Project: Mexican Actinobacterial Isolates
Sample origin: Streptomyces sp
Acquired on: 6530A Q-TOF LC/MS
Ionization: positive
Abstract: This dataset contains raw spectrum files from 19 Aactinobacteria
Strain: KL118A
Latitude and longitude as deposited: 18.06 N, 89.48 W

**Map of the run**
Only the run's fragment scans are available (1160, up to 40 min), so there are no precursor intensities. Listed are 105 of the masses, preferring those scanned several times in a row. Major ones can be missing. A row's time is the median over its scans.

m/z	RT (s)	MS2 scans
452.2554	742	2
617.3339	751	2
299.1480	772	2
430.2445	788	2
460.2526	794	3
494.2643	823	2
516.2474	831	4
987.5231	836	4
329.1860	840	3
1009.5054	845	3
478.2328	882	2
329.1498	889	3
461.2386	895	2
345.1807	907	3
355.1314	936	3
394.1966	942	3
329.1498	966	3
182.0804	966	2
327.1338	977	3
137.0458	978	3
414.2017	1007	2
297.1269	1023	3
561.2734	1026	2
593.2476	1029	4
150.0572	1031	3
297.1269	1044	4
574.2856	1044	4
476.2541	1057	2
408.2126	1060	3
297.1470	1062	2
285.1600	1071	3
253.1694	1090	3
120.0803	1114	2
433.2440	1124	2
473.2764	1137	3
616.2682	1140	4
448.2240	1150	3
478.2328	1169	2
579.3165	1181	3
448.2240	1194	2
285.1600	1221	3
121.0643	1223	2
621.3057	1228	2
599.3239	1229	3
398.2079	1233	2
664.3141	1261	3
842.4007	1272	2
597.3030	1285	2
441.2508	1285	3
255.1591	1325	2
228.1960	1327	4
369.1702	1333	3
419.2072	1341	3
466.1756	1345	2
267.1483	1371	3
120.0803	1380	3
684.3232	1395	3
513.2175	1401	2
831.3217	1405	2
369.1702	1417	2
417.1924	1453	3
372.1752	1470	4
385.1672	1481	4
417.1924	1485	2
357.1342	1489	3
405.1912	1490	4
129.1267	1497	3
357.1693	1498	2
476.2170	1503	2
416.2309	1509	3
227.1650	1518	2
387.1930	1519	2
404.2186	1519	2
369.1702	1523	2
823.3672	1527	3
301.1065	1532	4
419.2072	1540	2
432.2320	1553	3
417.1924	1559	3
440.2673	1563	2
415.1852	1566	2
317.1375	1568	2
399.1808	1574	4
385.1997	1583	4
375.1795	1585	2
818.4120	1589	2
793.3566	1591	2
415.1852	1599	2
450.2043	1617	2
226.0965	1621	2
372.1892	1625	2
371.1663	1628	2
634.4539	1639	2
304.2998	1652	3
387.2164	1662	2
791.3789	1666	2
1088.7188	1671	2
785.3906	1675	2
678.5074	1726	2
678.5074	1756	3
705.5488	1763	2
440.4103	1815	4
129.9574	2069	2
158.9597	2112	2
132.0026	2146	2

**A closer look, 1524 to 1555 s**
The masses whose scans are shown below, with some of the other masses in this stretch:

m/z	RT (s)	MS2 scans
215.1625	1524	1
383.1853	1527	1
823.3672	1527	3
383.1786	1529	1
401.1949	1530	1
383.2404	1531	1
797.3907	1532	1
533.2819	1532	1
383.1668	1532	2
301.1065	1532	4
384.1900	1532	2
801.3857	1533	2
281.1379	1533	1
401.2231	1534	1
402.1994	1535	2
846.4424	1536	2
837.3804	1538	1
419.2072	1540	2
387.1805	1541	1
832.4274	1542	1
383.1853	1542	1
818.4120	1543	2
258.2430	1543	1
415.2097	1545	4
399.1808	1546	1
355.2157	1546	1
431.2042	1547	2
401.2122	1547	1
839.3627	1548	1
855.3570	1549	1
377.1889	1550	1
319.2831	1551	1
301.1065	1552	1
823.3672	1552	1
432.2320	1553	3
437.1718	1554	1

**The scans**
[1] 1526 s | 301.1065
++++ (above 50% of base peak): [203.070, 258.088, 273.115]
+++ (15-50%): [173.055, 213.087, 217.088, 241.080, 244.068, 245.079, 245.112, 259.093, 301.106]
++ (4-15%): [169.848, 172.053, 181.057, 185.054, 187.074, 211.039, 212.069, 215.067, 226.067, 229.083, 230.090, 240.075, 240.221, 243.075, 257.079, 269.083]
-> Composition C17H17O5+; not identified further. (p = 0.93).
Peak assignments: 187.074: C12H11O2+; 203.070: C12H11O3+ loss of C5H6O2; 211.039: C13H7O3+ loss of C4H10O2; 217.088: C13H13O3+ loss of C4H4O2; 245.079: C14H13O4+ loss of C3H4O; 257.079: C15H13O4+ loss of C2H4O; 269.083: C16H13O4+ loss of CH4O; 301.106: C17H17O5+ precursor

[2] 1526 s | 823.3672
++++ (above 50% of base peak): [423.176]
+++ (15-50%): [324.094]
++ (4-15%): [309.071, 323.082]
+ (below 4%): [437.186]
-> Tentatively Schisandrin B, COc1cc2c(c(OC)c1OC)-c1c(cc3c(c1OC)OCO3)CC(C)C(C)C2 (C23H28O6, [2M+Na]+). Another ion of the same compound would help confirm this. (p = 0.56)

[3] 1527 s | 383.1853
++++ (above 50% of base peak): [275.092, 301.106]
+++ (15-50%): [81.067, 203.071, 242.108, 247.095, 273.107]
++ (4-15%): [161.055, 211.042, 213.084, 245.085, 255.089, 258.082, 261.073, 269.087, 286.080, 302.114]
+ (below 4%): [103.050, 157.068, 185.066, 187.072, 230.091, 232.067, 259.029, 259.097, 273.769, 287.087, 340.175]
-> Elutes with scan 2, and the two masses fit one molecule, C23H28O6, as [2M+Na]+ there and [M+H-H2O]+ here. The ion is then C23H27O5+.
Peak assignments: 203.071: C12H11O3+; 247.095: C14H15O4+; 261.073: C14H13O5+; 275.092: C15H15O5+; 301.106: C17H17O5+ loss of C6H10

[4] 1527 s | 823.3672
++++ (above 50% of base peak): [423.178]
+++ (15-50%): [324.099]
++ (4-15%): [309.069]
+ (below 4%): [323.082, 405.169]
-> Tentatively Schisandrin B, COc1cc2c(c(OC)c1OC)-c1c(cc3c(c1OC)OCO3)CC(C)C(C)C2 (C23H28O6, [2M+Na]+). Another ion of the same compound would help confirm this. (p = 0.56)

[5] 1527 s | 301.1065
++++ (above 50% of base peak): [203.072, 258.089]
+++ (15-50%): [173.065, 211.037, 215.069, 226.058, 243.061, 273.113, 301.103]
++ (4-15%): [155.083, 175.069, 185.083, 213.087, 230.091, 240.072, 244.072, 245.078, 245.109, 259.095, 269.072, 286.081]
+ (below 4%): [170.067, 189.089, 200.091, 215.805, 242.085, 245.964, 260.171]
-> Ion C17H17O5+, likely [M+H]+ of C17H16O5; structure open. Much of the strong signal is not assigned to this ion.

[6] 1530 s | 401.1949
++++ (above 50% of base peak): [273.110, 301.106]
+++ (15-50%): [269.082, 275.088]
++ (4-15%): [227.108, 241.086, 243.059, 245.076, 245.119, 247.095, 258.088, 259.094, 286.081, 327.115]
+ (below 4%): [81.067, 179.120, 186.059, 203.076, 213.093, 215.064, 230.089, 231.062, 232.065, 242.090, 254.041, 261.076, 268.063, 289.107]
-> Tentatively Schisandrin B, COc1cc2c(c(OC)c1OC)-c1c(cc3c(c1OC)OCO3)CC(C)C(C)C2 (C23H28O6, [M+H]+). (p = 0.61).
Peak assignments: 227.108: C15H15O2+; 241.086: C15H13O3+; 245.119: C15H17O3+; 247.095: C14H15O4+; 259.094: C15H15O4+; 269.082: C16H13O4+; 273.110: C16H17O4+; 275.088: C15H15O5+; 301.106: C17H17O5+
Structure candidates for C23H28O6 [M+H]+, most likely first: Schisandrin B, COc1cc2c(c(OC)c1OC)-c1c(cc3c(c1OC)OCO3)CC(C)C(C)C2, p=61%; COc1cc2c(c(OC)c1OC)-c1c(cc(OC)c3c1OCO3)CC(C)C(C)C2, p=17%; other, p=22%

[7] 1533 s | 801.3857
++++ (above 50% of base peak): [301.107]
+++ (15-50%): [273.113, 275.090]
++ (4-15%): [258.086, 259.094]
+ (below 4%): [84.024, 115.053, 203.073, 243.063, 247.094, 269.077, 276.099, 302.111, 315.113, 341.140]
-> [2M+H]+ of C23H28O6; a weak lead is Schisandrin B, COc1cc2c(c(OC)c1OC)-c1c(cc3c(c1OC)OCO3)CC(C)C(C)C2 or something close to it. Another ion of the same compound would help confirm this. (p = 0.63).
Peak assignments: 259.094: C15H15O4+; 273.113: C16H17O4+; 275.090: C15H15O5+; 301.107: C17H17O5+

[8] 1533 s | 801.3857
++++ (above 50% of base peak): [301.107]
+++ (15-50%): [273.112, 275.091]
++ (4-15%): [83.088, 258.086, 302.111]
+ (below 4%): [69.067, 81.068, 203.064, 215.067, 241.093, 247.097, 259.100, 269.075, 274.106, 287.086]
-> Likely Schisandrin B, COc1cc2c(c(OC)c1OC)-c1c(cc3c(c1OC)OCO3)CC(C)C(C)C2 or a close isomer (C23H28O6, [2M+H]+). Another ion of the same compound would help confirm this. (p = 0.70).
Peak assignments: 273.112: C16H17O4+; 275.091: C15H15O5+; 301.107: C17H17O5+

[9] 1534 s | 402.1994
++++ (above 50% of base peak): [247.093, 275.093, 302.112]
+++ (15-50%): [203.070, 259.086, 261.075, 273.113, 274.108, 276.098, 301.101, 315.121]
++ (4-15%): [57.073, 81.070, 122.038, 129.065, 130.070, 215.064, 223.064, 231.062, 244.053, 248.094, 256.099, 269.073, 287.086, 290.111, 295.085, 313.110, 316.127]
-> Tentatively Schisandrin B, COc1cc2c(c(OC)c1OC)-c1c(cc3c(c1OC)OCO3)CC(C)C(C)C2 (C23H28O6, [M+H]+). The selected precursor is its M+1 isotope peak. (p = 0.50)

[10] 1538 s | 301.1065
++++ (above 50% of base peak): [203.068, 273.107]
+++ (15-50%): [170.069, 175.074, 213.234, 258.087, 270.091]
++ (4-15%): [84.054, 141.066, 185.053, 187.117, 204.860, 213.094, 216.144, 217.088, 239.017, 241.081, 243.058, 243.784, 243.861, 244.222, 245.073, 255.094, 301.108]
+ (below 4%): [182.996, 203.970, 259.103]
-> Ion formula probably C17H17O5+. (p = 0.83).
Peak assignments: 175.074: C11H11O2+; 203.068: C12H11O3+ loss of C5H6O2; 217.088: C13H13O3+ loss of C4H4O2; 301.108: C17H17O5+ precursor

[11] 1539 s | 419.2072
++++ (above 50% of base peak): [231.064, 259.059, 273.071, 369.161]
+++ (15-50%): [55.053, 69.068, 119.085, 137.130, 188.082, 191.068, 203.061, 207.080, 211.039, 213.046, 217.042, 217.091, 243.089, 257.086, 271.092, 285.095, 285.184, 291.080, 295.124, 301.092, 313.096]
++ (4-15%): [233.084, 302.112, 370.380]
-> By mass alone: 69.068 C5H9+, 55.053 C4H7+.

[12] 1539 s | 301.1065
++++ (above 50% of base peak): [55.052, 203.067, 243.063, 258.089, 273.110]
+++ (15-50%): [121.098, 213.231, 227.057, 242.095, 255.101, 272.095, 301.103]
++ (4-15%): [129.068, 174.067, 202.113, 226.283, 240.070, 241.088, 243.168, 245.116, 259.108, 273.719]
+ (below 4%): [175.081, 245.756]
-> Ion formula probably C17H17O5+. A better scan would help confirm this. (p = 0.81).
Peak assignments: 55.052: C4H7+; 129.068: C10H9+; 241.088: C15H13O3+ loss of C2H4O2; 243.063: C14H11O4+ loss of C3H6O; 245.116: C15H17O3+ loss of C2O2; 255.101: C16H15O3+ loss of CH2O2; 273.110: C16H17O4+ loss of CO

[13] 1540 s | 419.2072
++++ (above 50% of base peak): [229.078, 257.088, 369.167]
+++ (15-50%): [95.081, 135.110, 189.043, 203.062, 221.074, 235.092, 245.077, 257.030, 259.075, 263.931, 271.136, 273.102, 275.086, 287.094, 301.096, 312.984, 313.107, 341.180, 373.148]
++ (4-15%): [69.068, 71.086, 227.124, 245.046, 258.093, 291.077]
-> By mass alone: 71.086 C5H11+, 69.068 C5H9+.

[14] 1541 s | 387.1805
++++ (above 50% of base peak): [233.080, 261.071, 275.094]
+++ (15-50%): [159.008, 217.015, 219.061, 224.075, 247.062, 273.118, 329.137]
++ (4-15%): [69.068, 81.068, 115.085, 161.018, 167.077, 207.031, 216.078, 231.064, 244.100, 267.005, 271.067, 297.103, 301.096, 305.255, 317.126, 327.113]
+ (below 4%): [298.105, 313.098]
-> Composition C22H27O6+; not identified further. Much of the strong signal is not assigned to this ion.

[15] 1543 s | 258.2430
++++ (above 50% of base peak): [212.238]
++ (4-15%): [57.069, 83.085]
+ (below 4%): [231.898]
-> Ion C15H32NO2+, likely [M+H]+ of C15H31NO2; structure open. (p = 0.98). Likely class: Carboxylic acids and derivatives.
Peak assignments: 57.069: C4H9+; 83.085: C6H11+; 212.238: C14H30N+ loss of CH2O2

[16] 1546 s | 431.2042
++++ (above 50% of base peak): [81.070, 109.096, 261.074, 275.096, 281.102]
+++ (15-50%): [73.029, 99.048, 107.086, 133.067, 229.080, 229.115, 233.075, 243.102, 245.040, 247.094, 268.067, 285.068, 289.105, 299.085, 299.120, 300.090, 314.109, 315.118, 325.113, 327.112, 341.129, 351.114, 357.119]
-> By mass alone: 107.086 C8H11+, 81.070 C6H9+, 73.029 C3H5O2+.

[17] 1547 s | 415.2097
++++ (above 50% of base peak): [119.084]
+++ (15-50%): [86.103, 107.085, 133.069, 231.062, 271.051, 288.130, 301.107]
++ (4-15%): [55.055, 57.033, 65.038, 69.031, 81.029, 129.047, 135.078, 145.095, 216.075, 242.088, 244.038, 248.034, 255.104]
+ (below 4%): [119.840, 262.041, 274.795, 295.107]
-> Ion formula probably C24H31O6+. (p = 0.58).
Peak assignments: 55.055: C4H7+; 57.033: C3H5O+; 65.038: C5H5+; 107.085: C8H11+; 119.084: C9H11+; 231.062: C13H11O4+; 255.104: C16H15O3+; 301.107: C17H17O5+

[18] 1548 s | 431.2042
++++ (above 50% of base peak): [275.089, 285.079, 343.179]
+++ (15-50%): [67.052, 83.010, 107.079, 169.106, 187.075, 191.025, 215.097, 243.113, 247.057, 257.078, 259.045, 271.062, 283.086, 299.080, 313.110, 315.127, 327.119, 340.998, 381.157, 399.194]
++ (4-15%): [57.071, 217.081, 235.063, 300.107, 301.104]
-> By mass alone: 107.079 C3H11N2O2+, 57.071 C4H9+.

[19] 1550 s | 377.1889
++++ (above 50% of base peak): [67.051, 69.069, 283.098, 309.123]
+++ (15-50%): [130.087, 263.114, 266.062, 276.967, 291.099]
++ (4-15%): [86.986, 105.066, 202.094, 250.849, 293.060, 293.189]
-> Losses from the precursor: C5H8 to 309.123. By mass alone: 69.069 C5H9+.

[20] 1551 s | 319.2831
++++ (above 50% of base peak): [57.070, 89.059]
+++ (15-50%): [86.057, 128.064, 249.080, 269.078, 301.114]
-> [M+H]+ of C18H38O4; a weak lead is Triethylene Glycol Monododecyl Ether, CCCCCCCCCCCCOCCOCCOCCO or something close to it. (p = 0.57).
Peak assignments: 57.070: C4H9+
Structure candidates for C18H38O4 [M+H]+, most likely first: Triethylene Glycol Monododecyl Ether, CCCCCCCCCCCCOCCOCCOCCO, p=49%; other, p=51%

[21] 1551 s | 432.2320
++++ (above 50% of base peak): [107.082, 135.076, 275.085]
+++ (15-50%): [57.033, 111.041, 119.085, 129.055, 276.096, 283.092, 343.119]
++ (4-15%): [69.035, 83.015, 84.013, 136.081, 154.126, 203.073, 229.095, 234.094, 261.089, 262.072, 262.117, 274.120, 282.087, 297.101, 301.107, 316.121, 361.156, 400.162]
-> By mass alone: 57.033 C3H5O+.

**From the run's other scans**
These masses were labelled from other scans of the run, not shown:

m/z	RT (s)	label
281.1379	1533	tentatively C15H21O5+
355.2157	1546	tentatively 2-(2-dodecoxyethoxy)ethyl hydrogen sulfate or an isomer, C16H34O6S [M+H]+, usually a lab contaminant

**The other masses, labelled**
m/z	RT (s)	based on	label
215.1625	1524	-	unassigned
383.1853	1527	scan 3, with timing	probably [M+H-H2O]+ of the molecule that gives 823.3672 (tentatively Schisandrin B)
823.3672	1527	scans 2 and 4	tentatively Schisandrin B, C23H28O6 [2M+Na]+
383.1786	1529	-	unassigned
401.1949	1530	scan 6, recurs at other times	tentatively Schisandrin B, C23H28O6 [M+H]+ (perhaps background, or a peak's tail)
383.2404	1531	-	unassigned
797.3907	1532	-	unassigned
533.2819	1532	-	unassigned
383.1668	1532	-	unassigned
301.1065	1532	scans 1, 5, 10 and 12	probably C17H16O5 [M+H]+ (the spectrum may be mixed)
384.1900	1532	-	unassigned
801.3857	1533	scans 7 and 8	likely Schisandrin B or an isomer, C23H28O6 [2M+H]+
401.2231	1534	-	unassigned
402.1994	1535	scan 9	perhaps an isotope peak of C23H29O6+
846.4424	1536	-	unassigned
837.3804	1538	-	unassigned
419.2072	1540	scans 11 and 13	unassigned
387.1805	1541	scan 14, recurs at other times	probably C22H27O6+ (the spectrum may be mixed) (perhaps background, or a peak's tail)
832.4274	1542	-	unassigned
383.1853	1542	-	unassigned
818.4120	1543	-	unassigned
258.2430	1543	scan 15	probably C15H31NO2 [M+H]+
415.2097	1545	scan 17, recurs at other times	tentatively C24H31O6+ (perhaps background, or a peak's tail)
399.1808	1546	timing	probably [M+2Na-H]+ of the molecule that gives 355.2157 (tentatively 2-(2-dodecoxyethoxy)ethyl hydrogen sulfate or an isomer), usually a lab contaminant
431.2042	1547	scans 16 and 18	unassigned
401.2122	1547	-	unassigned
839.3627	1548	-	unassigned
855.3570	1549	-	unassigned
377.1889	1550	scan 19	unassigned
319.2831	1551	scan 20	tentatively Triethylene Glycol Monododecyl Ether or an isomer, C18H38O4 [M+H]+, usually a lab contaminant
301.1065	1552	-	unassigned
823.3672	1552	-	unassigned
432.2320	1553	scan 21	unassigned
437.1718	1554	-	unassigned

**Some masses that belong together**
- At 1527 s, 2 masses probably come from one molecule, tentatively Schisandrin B (C23H28O6): 823.3672 [2M+Na]+ and 383.1853 [M+H-H2O]+.
- At 1546 s, 2 masses probably come from one molecule, tentatively 2-(2-dodecoxyethoxy)ethyl hydrogen sulfate or an isomer (C16H34O6S), usually a lab contaminant: 355.2157 [M+H]+ and 399.1808 [M+2Na-H]+.